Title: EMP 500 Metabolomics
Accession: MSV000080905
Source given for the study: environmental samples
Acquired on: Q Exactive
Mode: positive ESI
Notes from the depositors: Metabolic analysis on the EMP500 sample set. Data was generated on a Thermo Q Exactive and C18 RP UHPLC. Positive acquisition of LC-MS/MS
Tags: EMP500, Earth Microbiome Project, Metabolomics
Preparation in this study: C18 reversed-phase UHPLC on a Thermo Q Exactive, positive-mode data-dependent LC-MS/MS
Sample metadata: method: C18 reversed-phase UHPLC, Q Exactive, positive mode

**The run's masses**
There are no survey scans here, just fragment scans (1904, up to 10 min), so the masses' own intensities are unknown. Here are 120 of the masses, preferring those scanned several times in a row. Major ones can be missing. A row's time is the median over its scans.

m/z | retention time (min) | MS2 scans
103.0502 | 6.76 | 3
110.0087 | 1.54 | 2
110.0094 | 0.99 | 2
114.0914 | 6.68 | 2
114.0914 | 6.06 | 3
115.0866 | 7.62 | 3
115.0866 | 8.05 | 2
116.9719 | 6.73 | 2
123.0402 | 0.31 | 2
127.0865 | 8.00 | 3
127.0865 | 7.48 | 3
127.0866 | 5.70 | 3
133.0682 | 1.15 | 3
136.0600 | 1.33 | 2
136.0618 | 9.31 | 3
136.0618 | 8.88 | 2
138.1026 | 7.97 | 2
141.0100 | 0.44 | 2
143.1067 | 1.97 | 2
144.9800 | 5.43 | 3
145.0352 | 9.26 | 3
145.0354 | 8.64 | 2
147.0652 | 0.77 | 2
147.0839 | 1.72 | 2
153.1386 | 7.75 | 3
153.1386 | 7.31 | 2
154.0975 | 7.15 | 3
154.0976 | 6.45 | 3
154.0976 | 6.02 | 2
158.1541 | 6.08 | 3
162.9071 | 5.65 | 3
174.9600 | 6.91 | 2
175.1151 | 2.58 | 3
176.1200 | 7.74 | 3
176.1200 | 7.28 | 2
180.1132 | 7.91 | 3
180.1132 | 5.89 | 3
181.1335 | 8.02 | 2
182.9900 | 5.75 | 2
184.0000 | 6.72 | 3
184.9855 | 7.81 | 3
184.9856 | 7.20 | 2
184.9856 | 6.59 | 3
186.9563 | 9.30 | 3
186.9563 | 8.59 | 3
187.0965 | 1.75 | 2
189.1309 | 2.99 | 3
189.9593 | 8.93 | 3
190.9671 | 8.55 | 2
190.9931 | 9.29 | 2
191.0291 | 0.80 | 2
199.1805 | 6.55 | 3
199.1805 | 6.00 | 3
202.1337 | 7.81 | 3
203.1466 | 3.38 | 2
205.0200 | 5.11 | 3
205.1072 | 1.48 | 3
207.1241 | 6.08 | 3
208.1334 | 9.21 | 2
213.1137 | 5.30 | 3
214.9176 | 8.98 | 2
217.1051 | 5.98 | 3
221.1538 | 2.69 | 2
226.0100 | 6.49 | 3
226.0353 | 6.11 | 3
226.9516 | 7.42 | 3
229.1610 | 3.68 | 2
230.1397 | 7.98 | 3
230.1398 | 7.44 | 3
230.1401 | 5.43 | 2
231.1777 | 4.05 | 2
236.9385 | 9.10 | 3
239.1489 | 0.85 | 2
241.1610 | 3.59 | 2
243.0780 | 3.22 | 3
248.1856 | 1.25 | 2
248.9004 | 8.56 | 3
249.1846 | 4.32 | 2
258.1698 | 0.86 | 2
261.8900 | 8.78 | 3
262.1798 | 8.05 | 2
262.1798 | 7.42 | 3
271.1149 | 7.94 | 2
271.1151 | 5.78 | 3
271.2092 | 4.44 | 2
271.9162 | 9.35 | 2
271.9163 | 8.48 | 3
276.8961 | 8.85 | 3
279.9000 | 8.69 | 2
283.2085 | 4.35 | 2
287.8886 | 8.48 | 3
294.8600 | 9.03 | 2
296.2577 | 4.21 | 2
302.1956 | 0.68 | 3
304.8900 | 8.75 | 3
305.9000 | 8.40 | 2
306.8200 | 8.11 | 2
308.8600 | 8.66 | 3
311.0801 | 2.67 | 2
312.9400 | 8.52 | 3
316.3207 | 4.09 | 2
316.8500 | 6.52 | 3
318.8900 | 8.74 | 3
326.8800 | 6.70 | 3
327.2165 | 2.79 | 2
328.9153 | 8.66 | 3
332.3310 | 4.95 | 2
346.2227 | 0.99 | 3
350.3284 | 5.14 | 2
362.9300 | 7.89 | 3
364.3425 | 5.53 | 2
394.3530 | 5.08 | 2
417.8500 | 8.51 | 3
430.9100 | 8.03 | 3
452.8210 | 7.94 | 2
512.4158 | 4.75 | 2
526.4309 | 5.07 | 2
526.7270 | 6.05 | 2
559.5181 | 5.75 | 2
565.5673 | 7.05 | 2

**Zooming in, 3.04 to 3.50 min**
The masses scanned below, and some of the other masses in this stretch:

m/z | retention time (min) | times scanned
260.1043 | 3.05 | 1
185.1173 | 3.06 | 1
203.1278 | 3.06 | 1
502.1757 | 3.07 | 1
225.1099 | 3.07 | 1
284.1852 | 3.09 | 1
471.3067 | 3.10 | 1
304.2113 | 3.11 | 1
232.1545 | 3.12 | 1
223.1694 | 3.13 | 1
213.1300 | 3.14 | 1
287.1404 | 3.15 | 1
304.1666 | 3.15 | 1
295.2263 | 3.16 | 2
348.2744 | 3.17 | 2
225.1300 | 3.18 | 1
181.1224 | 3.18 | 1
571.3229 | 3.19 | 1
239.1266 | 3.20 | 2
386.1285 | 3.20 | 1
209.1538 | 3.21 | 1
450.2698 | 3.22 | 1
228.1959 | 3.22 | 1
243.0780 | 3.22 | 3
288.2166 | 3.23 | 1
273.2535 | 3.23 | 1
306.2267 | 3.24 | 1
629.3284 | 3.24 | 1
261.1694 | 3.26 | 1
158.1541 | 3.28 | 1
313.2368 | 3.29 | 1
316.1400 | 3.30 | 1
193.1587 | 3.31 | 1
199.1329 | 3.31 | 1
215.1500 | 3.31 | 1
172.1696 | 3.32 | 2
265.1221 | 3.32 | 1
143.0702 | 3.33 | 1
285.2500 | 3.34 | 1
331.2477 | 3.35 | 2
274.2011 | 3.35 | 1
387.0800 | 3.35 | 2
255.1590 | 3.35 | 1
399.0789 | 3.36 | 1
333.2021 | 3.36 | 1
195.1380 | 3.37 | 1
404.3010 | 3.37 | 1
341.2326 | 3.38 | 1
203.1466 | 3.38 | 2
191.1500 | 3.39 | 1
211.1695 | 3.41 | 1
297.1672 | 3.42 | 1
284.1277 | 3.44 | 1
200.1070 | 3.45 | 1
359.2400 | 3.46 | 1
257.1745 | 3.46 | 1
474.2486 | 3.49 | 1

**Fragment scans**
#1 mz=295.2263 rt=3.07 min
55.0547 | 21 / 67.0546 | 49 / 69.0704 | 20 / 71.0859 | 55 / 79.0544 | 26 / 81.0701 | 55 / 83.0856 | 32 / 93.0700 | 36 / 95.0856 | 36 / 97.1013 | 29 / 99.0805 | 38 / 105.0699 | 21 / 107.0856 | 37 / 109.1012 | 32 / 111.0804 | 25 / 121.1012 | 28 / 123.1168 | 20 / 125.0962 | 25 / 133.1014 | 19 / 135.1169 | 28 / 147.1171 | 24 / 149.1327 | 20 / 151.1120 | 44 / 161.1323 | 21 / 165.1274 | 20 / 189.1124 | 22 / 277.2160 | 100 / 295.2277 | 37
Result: Ion formula C18H31O3+; adduct and structure open.
Fragment ions: 55.0547 C4H7+ | 67.0546 C5H7+ | 69.0704 C5H9+ | 71.0859 C5H11+ | 79.0544 C6H7+ | 81.0701 C6H9+ | 83.0856 C6H11+ | 93.0700 C7H9+ | 95.0856 C7H11+ | 97.1013 C7H13+ | 99.0805 C6H11O+ | 105.0699 C8H9+ | 107.0856 C8H11+ | 109.1012 C8H13+ | 111.0804 C7H11O+ | 121.1012 C9H13+ | 123.1168 C9H15+ | 125.0962 C8H13O+ | 133.1014 C10H13+ | 135.1169 C10H15+ | 147.1171 C11H15+ | 149.1327 C11H17+ | 151.1120 C10H15O+ | 161.1323 C12H17+ | 165.1274 C11H17O+ | 277.2160 C18H29O2+ (H2O lost) | 295.2277 precursor

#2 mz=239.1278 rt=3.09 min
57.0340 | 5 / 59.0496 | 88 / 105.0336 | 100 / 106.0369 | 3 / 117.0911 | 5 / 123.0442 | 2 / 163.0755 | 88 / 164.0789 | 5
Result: Likely formula C13H18O4 ([M+H]+, ion C13H19O4+).
Ranked candidates for C13H18O4 [M+H]+: 2-[2-(2-methoxyethoxy)ethoxy]-1-phenylethanone, COCCOCCOCC(=O)c1ccccc1, p=14% | 1-(2-hydroxypropoxy)propan-2-yl benzoate, CC(O)COCC(C)OC(=O)c1ccccc1, p=9% | not listed, p=77%
Fragment ions: 57.0340 C3H5O+ | 59.0496 C3H7O+ | 105.0336 C7H5O+ | 117.0911 C6H13O2+ | 163.0755 C10H11O2+ (C3H8O2 lost)

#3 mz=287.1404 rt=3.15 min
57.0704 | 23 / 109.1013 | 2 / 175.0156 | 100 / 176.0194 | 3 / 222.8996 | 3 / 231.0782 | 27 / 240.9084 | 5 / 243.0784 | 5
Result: Likely formula C14H23O4P ([M+H]+, ion C14H24O4P+).
Fragment ions: 57.0704 C4H9+ | 175.0156 C6H8O4P+ | 231.0782 C10H16O4P+ (C4H8 lost) | 243.0784 C11H16O4P+ (C3H8 lost)

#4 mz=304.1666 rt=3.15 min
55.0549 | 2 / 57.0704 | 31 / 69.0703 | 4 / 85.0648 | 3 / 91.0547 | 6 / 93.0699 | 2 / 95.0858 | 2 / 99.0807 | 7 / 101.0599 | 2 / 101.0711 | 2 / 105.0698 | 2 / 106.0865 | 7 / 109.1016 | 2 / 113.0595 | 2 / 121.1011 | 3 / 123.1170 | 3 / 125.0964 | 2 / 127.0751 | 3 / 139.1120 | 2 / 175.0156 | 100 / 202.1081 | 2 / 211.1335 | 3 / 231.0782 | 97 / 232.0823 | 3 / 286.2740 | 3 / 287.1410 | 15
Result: Elutes with scan 3, and together they fit one molecule, C14H23O4P, as [M+H]+ there and [M+NH4]+ here. That would make the ion C14H27NO4P+.
Ranked candidates for C14H23O4P [M+NH4]+: dibutyl phenyl phosphate, CCCCOP(=O)(OCCCC)Oc1ccccc1, p=10% | (2,4-ditert-butylphenyl) dihydrogen phosphate, CC(C)(C)c1ccc(OP(=O)(O)O)c(C(C)(C)C)c1, p=9% | (3,5-ditert-butylphenyl) dihydrogen phosphate, CC(C)(C)c1cc(OP(=O)(O)O)cc(C(C)(C)C)c1, p=5% | not listed, p=76%
Fragment ions: 57.0704 C4H9+ | 91.0547 C7H7+ | 99.0807 C6H11O+ | 175.0156 C6H8O4P+ | 231.0782 C10H16O4P+ (C4H11N lost) | 287.1410 C14H24O4P+ (NH3 lost)

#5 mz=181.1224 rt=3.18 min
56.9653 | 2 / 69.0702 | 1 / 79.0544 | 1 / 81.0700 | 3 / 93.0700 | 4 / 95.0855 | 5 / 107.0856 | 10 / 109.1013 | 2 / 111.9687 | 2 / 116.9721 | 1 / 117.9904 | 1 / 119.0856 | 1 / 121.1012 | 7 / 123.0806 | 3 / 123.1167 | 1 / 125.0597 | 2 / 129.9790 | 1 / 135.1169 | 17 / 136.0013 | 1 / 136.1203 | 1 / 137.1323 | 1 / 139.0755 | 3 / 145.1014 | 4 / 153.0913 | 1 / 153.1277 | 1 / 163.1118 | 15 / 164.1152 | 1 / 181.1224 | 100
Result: Neutral formula C11H16O2 ([M+H]+); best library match Dihydroactinidiolide, SMILES CC1(C)CCCC2(C)OC(=O)C=C12. Belongs to Organoheterocyclic compounds > Benzofurans.
Fragment ions: 69.0702 C5H9+ | 79.0544 C6H7+ | 81.0700 C6H9+ | 93.0700 C7H9+ (C4H8O2 lost) | 95.0855 C7H11+ (C4H6O2 lost) | 107.0856 C8H11+ (C3H6O2 lost) | 109.1013 C8H13+ (C3H4O2 lost) | 119.0856 C9H11+ (C2H6O2 lost) | 121.1012 C9H13+ (C2H4O2 lost) | 123.0806 C8H11O+ (C3H6O lost) | 125.0597 C7H9O2+ (C4H8 lost) | 135.1169 C10H15+ (CH2O2 lost) | 137.1323 C10H17+ (CO2 lost) | 139.0755 C8H11O2+ (C3H6 lost) | 145.1014 C11H13+ (2 H2O lost) | 153.1277 C10H17O+ (CO lost) | 163.1118 C11H15O+ (H2O lost) | 181.1224 precursor

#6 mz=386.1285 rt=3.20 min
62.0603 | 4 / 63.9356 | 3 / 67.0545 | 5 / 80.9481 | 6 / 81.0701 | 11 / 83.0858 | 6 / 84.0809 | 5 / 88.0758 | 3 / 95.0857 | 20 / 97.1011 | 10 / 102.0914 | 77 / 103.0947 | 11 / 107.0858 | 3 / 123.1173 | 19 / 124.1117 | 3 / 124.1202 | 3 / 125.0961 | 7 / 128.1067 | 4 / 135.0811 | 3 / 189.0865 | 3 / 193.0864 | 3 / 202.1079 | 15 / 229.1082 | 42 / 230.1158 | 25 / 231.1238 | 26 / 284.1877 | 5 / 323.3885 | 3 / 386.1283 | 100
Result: Likely formula C18H19N5O3S ([M+H]+, ion C18H20N5O3S+).
Ranked candidates for C18H19N5O3S [M+H]+: Nc1ccc(S(=O)(=O)Nc2nc3ccccc3nc2N2CCOCC2)cc1, p=41% | not listed, p=59%
Fragment ions: 62.0603 C2H8NO+ | 67.0545 C5H7+ | 81.0701 C6H9+ | 83.0858 C6H11+ | 84.0809 C5H10N+ | 88.0758 C4H10NO+ | 95.0857 C7H11+ | 97.1011 C7H13+ | 102.0914 C5H12NO+ | 107.0858 C8H11+ | 123.1173 C9H15+ | 124.1117 C8H14N+ | 125.0961 C8H13O+ | 128.1067 C7H14NO+ | 135.0811 C9H11O+ | 202.1079 C10H12N5+ | 229.1082 C12H13N4O+ | 230.1158 C12H14N4O+• | 231.1238 C12H15N4O+ | 386.1283 precursor

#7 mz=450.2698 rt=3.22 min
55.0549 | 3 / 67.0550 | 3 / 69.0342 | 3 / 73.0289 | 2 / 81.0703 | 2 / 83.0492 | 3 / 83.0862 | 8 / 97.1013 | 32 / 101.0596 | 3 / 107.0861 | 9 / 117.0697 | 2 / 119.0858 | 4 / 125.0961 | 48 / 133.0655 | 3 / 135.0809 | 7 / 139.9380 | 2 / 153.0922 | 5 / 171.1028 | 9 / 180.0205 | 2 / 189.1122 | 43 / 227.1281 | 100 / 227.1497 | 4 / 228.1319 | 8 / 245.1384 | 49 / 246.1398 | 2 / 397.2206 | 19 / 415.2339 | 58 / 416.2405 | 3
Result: Tentative composition C21H40NO9+.
Fragment ions: 83.0862 C6H11+ | 97.1013 C7H13+ | 107.0861 C8H11+ | 119.0858 C9H11+ | 125.0961 C8H13O+ | 135.0809 C9H11O+ | 189.1122 C9H17O4+ | 227.1281 C12H19O4+ | 245.1384 C12H21O5+ | 397.2206 C21H33O7+ (2 H2O + NH3 lost) | 415.2339 C21H35O8+ (H2O + NH3 lost)

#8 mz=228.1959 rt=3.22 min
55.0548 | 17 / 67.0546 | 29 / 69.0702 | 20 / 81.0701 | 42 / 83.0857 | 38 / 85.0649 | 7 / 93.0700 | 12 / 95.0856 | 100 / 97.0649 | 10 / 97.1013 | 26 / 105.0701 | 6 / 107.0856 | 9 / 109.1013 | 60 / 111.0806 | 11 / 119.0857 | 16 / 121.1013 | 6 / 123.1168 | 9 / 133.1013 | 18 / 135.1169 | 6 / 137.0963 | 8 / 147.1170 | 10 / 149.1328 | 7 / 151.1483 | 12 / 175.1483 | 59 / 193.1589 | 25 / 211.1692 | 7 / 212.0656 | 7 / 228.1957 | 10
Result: Ion formula C13H26NO2+; adduct and structure open.
Fragment ions: 55.0548 C4H7+ | 67.0546 C5H7+ | 69.0702 C5H9+ | 81.0701 C6H9+ | 83.0857 C6H11+ | 85.0649 C5H9O+ | 93.0700 C7H9+ | 95.0856 C7H11+ | 97.0649 C6H9O+ | 97.1013 C7H13+ | 105.0701 C8H9+ | 107.0856 C8H11+ | 109.1013 C8H13+ | 111.0806 C7H11O+ | 119.0857 C9H11+ | 121.1013 C9H13+ | 123.1168 C9H15+ | 133.1013 C10H13+ | 135.1169 C10H15+ | 147.1170 C11H15+ | 149.1328 C11H17+ | 151.1483 C11H19+ (C2H7NO2 lost) | 175.1483 C13H19+ (2 H2O + NH3 lost) | 193.1589 C13H21O+ (H2O + NH3 lost) | 211.1692 C13H23O2+ (NH3 lost) | 228.1957 precursor

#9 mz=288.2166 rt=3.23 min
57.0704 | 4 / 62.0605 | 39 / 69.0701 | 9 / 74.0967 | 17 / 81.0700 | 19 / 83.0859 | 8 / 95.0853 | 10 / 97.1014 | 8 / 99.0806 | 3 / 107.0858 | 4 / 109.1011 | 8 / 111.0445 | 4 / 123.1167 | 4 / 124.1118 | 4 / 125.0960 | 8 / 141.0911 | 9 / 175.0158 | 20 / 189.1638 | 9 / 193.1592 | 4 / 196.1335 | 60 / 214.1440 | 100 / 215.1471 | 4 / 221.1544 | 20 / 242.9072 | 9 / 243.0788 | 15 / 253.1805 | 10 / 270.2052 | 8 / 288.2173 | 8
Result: Ion formula C15H30NO4+; adduct and structure open.
Fragment ions: 57.0704 C4H9+ | 62.0605 C2H8NO+ | 69.0701 C5H9+ | 74.0967 C4H12N+ | 81.0700 C6H9+ | 83.0859 C6H11+ | 95.0853 C7H11+ | 97.1014 C7H13+ | 109.1011 C8H13+ | 111.0445 C6H7O2+ | 123.1167 C9H15+ | 125.0960 C8H13O+ | 141.0911 C8H13O2+ | 189.1638 C14H21+ | 214.1440 C11H20NO3+ (C4H10O lost) | 221.1544 C14H21O2+ | 253.1805 C15H25O3+ (H2O + NH3 lost) | 288.2173 precursor

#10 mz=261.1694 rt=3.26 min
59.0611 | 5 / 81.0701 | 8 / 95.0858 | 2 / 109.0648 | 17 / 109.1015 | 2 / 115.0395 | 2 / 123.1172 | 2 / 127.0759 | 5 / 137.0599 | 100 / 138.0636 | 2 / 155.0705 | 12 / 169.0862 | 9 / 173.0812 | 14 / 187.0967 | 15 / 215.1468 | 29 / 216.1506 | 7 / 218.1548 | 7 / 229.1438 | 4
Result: Likely formula C13H24O5 ([M+H]+, ion C13H25O5+).
Fragment ions: 81.0701 C6H9+ | 109.0648 C7H9O+ | 127.0759 C7H11O2+ | 137.0599 C8H9O2+ | 173.0812 C8H13O4+ (C5H12O lost) | 187.0967 C9H15O4+ (C4H10O lost) | 229.1438 C12H21O4+ (CH4O lost)

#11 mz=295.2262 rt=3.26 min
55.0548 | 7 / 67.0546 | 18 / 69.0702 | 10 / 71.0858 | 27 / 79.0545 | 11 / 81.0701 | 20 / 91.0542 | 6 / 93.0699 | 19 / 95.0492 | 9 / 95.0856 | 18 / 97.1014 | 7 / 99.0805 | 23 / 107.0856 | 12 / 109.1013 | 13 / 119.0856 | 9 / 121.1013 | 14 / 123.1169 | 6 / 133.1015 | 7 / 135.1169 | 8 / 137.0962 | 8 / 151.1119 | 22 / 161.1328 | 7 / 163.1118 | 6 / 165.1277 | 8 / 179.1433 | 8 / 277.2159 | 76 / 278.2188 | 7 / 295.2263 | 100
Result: Ion formula C18H31O3+; adduct and structure open. Class: Fatty Acyls.
Fragment ions: 55.0548 C4H7+ | 67.0546 C5H7+ | 69.0702 C5H9+ | 71.0858 C5H11+ | 79.0545 C6H7+ | 81.0701 C6H9+ | 91.0542 C7H7+ | 93.0699 C7H9+ | 95.0492 C6H7O+ | 95.0856 C7H11+ | 97.1014 C7H13+ | 99.0805 C6H11O+ | 107.0856 C8H11+ | 109.1013 C8H13+ | 119.0856 C9H11+ | 121.1013 C9H13+ | 123.1169 C9H15+ | 133.1015 C10H13+ | 135.1169 C10H15+ | 137.0962 C9H13O+ | 151.1119 C10H15O+ | 161.1328 C12H17+ | 163.1118 C11H15O+ | 165.1277 C11H17O+ | 179.1433 C12H19O+ | 277.2159 C18H29O2+ (H2O lost) | 295.2263 precursor

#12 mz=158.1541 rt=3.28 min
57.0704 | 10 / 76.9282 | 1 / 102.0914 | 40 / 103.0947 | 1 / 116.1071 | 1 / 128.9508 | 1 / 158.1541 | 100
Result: Likely formula C9H19NO ([M+H]+, ion C9H20NO+).
Fragment ions: 57.0704 C4H9+ | 102.0914 C5H12NO+ (C4H8 lost) | 158.1541 precursor

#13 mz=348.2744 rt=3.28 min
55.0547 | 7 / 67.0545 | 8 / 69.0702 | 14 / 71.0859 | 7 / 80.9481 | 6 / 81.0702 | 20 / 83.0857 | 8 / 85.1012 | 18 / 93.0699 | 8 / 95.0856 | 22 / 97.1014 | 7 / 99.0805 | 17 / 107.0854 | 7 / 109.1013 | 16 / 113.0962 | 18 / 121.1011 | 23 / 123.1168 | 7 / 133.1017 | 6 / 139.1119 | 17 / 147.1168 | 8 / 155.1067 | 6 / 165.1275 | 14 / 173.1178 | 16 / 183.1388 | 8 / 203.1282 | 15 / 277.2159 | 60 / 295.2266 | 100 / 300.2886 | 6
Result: A weak lead: FA 18:1;O3, C18H34O5, [M+NH4]+.
Fragment ions: 55.0547 C4H7+ | 67.0545 C5H7+ | 69.0702 C5H9+ | 71.0859 C5H11+ | 81.0702 C6H9+ | 83.0857 C6H11+ | 85.1012 C6H13+ | 93.0699 C7H9+ | 95.0856 C7H11+ | 97.1014 C7H13+ | 99.0805 C6H11O+ | 107.0854 C8H11+ | 109.1013 C8H13+ | 113.0962 C7H13O+ | 121.1011 C9H13+ | 123.1168 C9H15+ | 133.1017 C10H13+ | 139.1119 C9H15O+ | 147.1168 C11H15+ | 155.1067 C9H15O2+ | 165.1275 C11H17O+ | 173.1178 C9H17O3+ | 183.1388 C11H19O2+ | 203.1282 C10H19O4+ | 277.2159 C18H29O2+ | 295.2266 C18H31O3+ (2 H2O + NH3 lost)

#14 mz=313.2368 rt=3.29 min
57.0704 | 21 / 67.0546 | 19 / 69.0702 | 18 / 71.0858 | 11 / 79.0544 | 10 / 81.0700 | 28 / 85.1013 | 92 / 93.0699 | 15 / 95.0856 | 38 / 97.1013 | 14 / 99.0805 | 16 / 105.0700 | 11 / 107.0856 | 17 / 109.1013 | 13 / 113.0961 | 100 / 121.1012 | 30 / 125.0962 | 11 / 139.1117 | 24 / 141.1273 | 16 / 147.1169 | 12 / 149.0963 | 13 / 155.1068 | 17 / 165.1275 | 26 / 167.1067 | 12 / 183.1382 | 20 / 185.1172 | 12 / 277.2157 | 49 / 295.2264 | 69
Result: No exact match. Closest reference: FA 18:1;O2 ([M+H-H2O]+ 297.2424), shifted by +15.9949 (+O). Ion formula C18H33O4+. Suggests an extra oxygen (hydroxylated or oxidized form). The formula is firmer than the structure.
Fragment ions: 57.0704 C4H9+ | 67.0546 C5H7+ | 69.0702 C5H9+ | 71.0858 C5H11+ | 79.0544 C6H7+ | 81.0700 C6H9+ | 85.1013 C6H13+ | 93.0699 C7H9+ | 95.0856 C7H11+ | 97.1013 C7H13+ | 99.0805 C6H11O+ | 105.0700 C8H9+ | 107.0856 C8H11+ | 109.1013 C8H13+ | 113.0961 C7H13O+ | 121.1012 C9H13+ | 125.0962 C8H13O+ | 139.1117 C9H15O+ | 147.1169 C11H15+ | 149.0963 C10H13O+ | 165.1275 C11H17O+ | 167.1067 C10H15O2+ | 183.1382 C11H19O2+ | 277.2157 C18H29O2+ (2 H2O lost) | 295.2264 C18H31O3+ (H2O lost)

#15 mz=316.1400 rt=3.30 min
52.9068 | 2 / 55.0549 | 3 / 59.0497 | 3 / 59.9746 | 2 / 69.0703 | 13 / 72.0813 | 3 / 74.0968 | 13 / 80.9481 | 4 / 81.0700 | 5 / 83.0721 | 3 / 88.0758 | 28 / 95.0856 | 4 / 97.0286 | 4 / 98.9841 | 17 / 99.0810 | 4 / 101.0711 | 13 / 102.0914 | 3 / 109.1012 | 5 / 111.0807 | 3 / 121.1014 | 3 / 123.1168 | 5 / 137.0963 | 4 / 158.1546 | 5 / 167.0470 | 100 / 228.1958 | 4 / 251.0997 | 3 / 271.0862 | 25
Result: Fragments with one fitting formula: 101.0711 C4H9N2O+, 88.0758 C4H10NO+, 74.0968 C4H12N+, 69.0703 C5H9+.

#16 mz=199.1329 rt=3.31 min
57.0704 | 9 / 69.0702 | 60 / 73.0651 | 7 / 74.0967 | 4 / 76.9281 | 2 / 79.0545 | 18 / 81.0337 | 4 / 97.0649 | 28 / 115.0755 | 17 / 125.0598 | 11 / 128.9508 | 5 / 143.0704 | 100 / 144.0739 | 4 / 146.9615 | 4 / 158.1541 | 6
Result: Ion formula C11H19O3+; adduct and structure open.
Fragment ions: 57.0704 C4H9+ | 69.0702 C5H9+ | 73.0651 C4H9O+ | 79.0545 C6H7+ | 81.0337 C5H5O+ | 97.0649 C6H9O+ | 115.0755 C6H11O2+ (C5H8O lost) | 125.0598 C7H9O2+ (C4H10O lost) | 143.0704 C7H11O3+ (C4H8 lost)

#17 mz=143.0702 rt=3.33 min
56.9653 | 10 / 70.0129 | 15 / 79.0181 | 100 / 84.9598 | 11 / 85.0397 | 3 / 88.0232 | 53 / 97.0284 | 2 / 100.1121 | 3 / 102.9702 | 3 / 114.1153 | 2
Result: Ion formula C7H11O3+; adduct and structure open. May be an in-source fragment.
Fragment ions: 79.0181 C5H3O+

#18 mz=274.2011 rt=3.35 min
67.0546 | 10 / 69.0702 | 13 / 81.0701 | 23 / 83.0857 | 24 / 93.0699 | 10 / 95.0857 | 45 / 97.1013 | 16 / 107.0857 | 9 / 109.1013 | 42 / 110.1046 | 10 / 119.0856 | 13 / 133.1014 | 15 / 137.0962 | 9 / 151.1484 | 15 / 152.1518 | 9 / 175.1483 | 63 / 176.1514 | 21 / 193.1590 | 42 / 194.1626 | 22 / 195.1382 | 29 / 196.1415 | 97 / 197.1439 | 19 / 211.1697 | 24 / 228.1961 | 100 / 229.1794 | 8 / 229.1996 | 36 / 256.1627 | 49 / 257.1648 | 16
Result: Ion formula C14H28NO4+; adduct and structure open.
Fragment ions: 67.0546 C5H7+ | 69.0702 C5H9+ | 81.0701 C6H9+ | 83.0857 C6H11+ | 93.0699 C7H9+ | 95.0857 C7H11+ | 97.1013 C7H13+ | 107.0857 C8H11+ | 109.1013 C8H13+ | 119.0856 C9H11+ | 133.1014 C10H13+ | 137.0962 C9H13O+ | 151.1484 C11H19+ | 175.1483 C13H19+ | 193.1590 C13H21O+ | 195.1382 C12H19O2+ | 211.1697 C13H23O2+ (CH5NO2 lost) | 228.1961 C13H26NO2+ (CH2O2 lost) | 229.1794 C13H25O3+ (CH3NO lost)

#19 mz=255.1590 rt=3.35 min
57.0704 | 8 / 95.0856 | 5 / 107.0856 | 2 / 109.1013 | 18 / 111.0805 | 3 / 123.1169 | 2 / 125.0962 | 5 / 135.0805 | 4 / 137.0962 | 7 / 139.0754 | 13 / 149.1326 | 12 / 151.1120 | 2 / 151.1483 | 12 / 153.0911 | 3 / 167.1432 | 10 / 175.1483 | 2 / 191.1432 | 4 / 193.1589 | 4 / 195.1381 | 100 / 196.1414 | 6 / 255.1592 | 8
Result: Ion formula C14H23O4+; adduct and structure open.
Fragment ions: 57.0704 C4H9+ | 95.0856 C7H11+ | 109.1013 C8H13+ | 125.0962 C8H13O+ | 137.0962 C9H13O+ | 139.0754 C8H11O2+ | 149.1326 C11H17+ | 151.1483 C11H19+ | 167.1432 C11H19O+ (C3H4O3 lost) | 191.1432 C13H19O+ (CH2O2 + H2O lost) | 193.1589 C13H21O+ (CH2O3 lost) | 195.1381 C12H19O2+ (C2H4O2 lost) | 255.1592 precursor

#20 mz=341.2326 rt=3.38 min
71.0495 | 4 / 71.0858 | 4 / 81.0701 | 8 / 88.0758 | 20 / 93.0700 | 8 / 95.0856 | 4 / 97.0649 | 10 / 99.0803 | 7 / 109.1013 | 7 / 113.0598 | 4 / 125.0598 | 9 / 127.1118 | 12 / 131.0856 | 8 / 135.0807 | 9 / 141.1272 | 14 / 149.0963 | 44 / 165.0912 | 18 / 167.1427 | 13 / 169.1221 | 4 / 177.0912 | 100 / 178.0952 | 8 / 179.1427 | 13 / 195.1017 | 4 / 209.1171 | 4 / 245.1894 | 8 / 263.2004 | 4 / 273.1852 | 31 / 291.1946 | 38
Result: Ion formula C19H33O5+; adduct and structure open. Another ion of the same compound would help confirm this.
Fragment ions: 71.0495 C4H7O+ | 81.0701 C6H9+ | 93.0700 C7H9+ | 97.0649 C6H9O+ | 99.0803 C6H11O+ | 109.1013 C8H13+ | 113.0598 C6H9O2+ | 125.0598 C7H9O2+ | 127.1118 C8H15O+ | 131.0856 C10H11+ | 135.0807 C9H11O+ | 141.1272 C9H17O+ | 149.0963 C10H13O+ | 165.0912 C10H13O2+ | 167.1427 C11H19O+ | 177.0912 C11H13O2+ | 179.1427 C12H19O+ | 195.1017 C11H15O3+ | 245.1894 C17H25O+ | 273.1852 C18H25O2+ | 291.1946 C18H27O3+

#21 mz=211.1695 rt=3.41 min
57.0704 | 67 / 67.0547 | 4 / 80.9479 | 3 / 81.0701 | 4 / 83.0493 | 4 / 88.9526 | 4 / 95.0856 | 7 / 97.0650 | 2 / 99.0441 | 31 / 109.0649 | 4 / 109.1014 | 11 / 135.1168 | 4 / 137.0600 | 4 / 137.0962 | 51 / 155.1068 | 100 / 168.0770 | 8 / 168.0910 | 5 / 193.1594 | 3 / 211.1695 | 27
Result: Ion formula C13H23O2+; adduct and structure open.
Fragment ions: 57.0704 C4H9+ | 81.0701 C6H9+ | 83.0493 C5H7O+ | 95.0856 C7H11+ | 99.0441 C5H7O2+ | 109.0649 C7H9O+ | 109.1014 C8H13+ | 135.1168 C10H15+ (C3H8O2 lost) | 137.0962 C9H13O+ (C4H10O lost) | 155.1068 C9H15O2+ (C4H8 lost) | 211.1695 precursor

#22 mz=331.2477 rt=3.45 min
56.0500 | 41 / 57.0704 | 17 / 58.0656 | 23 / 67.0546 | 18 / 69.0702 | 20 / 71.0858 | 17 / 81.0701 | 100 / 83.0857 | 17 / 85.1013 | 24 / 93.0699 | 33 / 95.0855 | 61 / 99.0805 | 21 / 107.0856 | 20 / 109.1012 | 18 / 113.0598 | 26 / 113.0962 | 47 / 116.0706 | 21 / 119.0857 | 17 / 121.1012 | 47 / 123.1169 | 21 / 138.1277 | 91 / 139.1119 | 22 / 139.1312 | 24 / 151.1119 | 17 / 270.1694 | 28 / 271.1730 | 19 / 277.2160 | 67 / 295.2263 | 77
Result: Likely formula C18H34O5 ([M+H]+, ion C18H35O5+). A better scan would help confirm this.
Fragment ions: 57.0704 C4H9+ | 67.0546 C5H7+ | 69.0702 C5H9+ | 71.0858 C5H11+ | 81.0701 C6H9+ | 83.0857 C6H11+ | 85.1013 C6H13+ | 93.0699 C7H9+ | 95.0855 C7H11+ | 99.0805 C6H11O+ | 107.0856 C8H11+ | 109.1012 C8H13+ | 113.0598 C6H9O2+ | 113.0962 C7H13O+ | 119.0857 C9H11+ | 121.1012 C9H13+ | 123.1169 C9H15+ | 139.1119 C9H15O+ | 151.1119 C10H15O+ | 277.2160 C18H29O2+ (3 H2O lost) | 295.2263 C18H31O3+ (2 H2O lost)

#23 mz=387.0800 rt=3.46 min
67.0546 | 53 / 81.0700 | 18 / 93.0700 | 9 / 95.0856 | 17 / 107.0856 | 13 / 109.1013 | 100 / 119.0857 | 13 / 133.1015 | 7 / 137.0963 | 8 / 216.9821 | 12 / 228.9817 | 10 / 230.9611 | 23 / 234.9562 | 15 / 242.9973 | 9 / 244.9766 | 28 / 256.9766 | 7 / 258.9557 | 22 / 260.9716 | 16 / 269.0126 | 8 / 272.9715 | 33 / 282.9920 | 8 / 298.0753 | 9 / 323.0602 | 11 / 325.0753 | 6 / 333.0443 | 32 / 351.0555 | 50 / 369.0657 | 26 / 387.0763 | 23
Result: Fragments with one fitting formula: 137.0963 C9H13O+, 133.1015 C10H13+, 119.0857 C9H11+, 109.1013 C8H13+, 107.0856 C8H11+, 95.0856 C7H11+, 93.0700 C7H9+, 81.0700 C6H9+, 67.0546 C5H7+. Ranked ion formulas (unconfirmed): C16H14F3N2O6+ 0.34.

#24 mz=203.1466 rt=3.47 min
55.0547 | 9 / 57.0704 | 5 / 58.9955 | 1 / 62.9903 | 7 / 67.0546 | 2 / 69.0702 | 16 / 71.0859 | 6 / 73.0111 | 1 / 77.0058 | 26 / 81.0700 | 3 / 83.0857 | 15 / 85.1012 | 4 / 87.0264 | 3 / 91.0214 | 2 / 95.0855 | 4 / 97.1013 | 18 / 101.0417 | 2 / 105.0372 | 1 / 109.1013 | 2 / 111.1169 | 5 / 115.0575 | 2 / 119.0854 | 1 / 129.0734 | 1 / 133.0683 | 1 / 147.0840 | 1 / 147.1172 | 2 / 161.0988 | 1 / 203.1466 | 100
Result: Likely formula C11H22OS ([M+H]+, ion C11H23OS+).
Fragment ions: 55.0547 C4H7+ | 57.0704 C4H9+ | 58.9955 C2H3S+ | 62.9903 CH3OS+ | 67.0546 C5H7+ | 69.0702 C5H9+ | 71.0859 C5H11+ | 73.0111 C3H5S+ | 77.0058 C2H5OS+ | 81.0700 C6H9+ | 83.0857 C6H11+ | 85.1012 C6H13+ | 87.0264 C4H7S+ | 91.0214 C3H7OS+ | 95.0855 C7H11+ | 97.1013 C7H13+ | 101.0417 C5H9S+ | 109.1013 C8H13+ | 111.1169 C8H15+ (C3H8OS lost) | 115.0575 C6H11S+ (C5H12O lost) | 129.0734 C7H13S+ (C4H10O lost) | 147.0840 C7H15OS+ (C4H8 lost) | 161.0988 C8H17OS+ (C3H6 lost) | 203.1466 precursor

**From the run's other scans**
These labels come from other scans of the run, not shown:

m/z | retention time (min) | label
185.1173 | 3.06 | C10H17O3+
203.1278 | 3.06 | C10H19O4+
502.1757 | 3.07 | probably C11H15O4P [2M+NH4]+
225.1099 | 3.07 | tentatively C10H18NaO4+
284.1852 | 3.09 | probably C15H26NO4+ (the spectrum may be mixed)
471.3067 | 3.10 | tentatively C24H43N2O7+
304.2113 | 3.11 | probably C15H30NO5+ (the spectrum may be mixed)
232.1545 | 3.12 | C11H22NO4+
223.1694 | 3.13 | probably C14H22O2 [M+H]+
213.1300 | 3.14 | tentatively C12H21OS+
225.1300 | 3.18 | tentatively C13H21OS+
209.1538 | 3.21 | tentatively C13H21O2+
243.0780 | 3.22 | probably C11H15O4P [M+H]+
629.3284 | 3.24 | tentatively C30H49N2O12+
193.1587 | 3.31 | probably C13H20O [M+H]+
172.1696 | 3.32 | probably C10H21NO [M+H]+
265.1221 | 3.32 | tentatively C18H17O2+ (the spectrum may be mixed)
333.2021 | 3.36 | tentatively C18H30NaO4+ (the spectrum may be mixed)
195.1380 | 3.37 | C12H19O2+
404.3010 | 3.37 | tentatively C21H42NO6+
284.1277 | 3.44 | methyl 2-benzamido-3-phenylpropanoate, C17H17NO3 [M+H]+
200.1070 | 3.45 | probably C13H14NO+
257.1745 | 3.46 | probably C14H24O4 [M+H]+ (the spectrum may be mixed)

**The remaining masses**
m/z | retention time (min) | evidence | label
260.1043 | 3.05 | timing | probably [M+NH4]+ of the molecule that gives 502.1757 (C11H15O4P)
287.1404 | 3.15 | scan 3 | probably C14H23O4P [M+H]+
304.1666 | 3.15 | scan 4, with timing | probably [M+NH4]+ of the molecule that gives 287.1404 (C14H23O4P)
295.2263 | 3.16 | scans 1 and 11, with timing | probably [M+H-2H2O]+ of the molecule that gives 348.2744 (tentatively FA 18:1;O3)
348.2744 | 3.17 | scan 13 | tentatively FA 18:1;O3, C18H34O5 [M+NH4]+
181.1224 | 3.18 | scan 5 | putatively Dihydroactinidiolide, C11H16O2 [M+H]+
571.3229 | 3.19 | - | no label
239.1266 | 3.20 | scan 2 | probably C13H18O4 [M+H]+
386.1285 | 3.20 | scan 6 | probably C18H19N5O3S [M+H]+
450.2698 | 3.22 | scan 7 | tentatively C21H40NO9+
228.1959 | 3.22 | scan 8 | C13H26NO2+
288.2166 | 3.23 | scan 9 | C15H30NO4+
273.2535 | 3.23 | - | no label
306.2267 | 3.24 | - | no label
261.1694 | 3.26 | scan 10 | probably C13H24O5 [M+H]+
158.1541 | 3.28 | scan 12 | probably C9H19NO [M+H]+
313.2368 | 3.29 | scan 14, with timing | probably [M+H-H2O]+ of the molecule that gives 331.2477 (C18H34O5)
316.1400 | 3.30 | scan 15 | no label
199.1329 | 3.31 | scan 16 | C11H19O3+
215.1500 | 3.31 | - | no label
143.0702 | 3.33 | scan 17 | probably C7H11O3+
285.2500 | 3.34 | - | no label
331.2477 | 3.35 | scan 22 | probably C18H34O5 [M+H]+
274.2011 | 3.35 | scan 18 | C14H28NO4+
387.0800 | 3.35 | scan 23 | no label
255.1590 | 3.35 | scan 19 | C14H23O4+
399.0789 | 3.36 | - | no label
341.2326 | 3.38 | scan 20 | probably C19H33O5+
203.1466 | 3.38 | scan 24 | probably C11H22OS [M+H]+
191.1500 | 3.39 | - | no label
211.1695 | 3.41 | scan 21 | C13H23O2+
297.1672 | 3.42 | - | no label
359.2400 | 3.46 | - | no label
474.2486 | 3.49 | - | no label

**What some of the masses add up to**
- At 3.07 min, 2 masses probably come from one molecule, C11H15O4P: 502.1757 [2M+NH4]+ and 260.1043 [M+NH4]+.
- At 3.15 min, 2 masses probably come from one molecule, C14H23O4P: 287.1404 [M+H]+ and 304.1666 [M+NH4]+.
- At 3.17 min, 2 masses probably come from one molecule, tentatively FA 18:1;O3 (C18H34O5): 348.2744 [M+NH4]+ and 295.2263 [M+H-2H2O]+.
- At 3.35 min, 2 masses probably come from one molecule, C18H34O5: 331.2477 [M+H]+ and 313.2368 [M+H-H2O]+.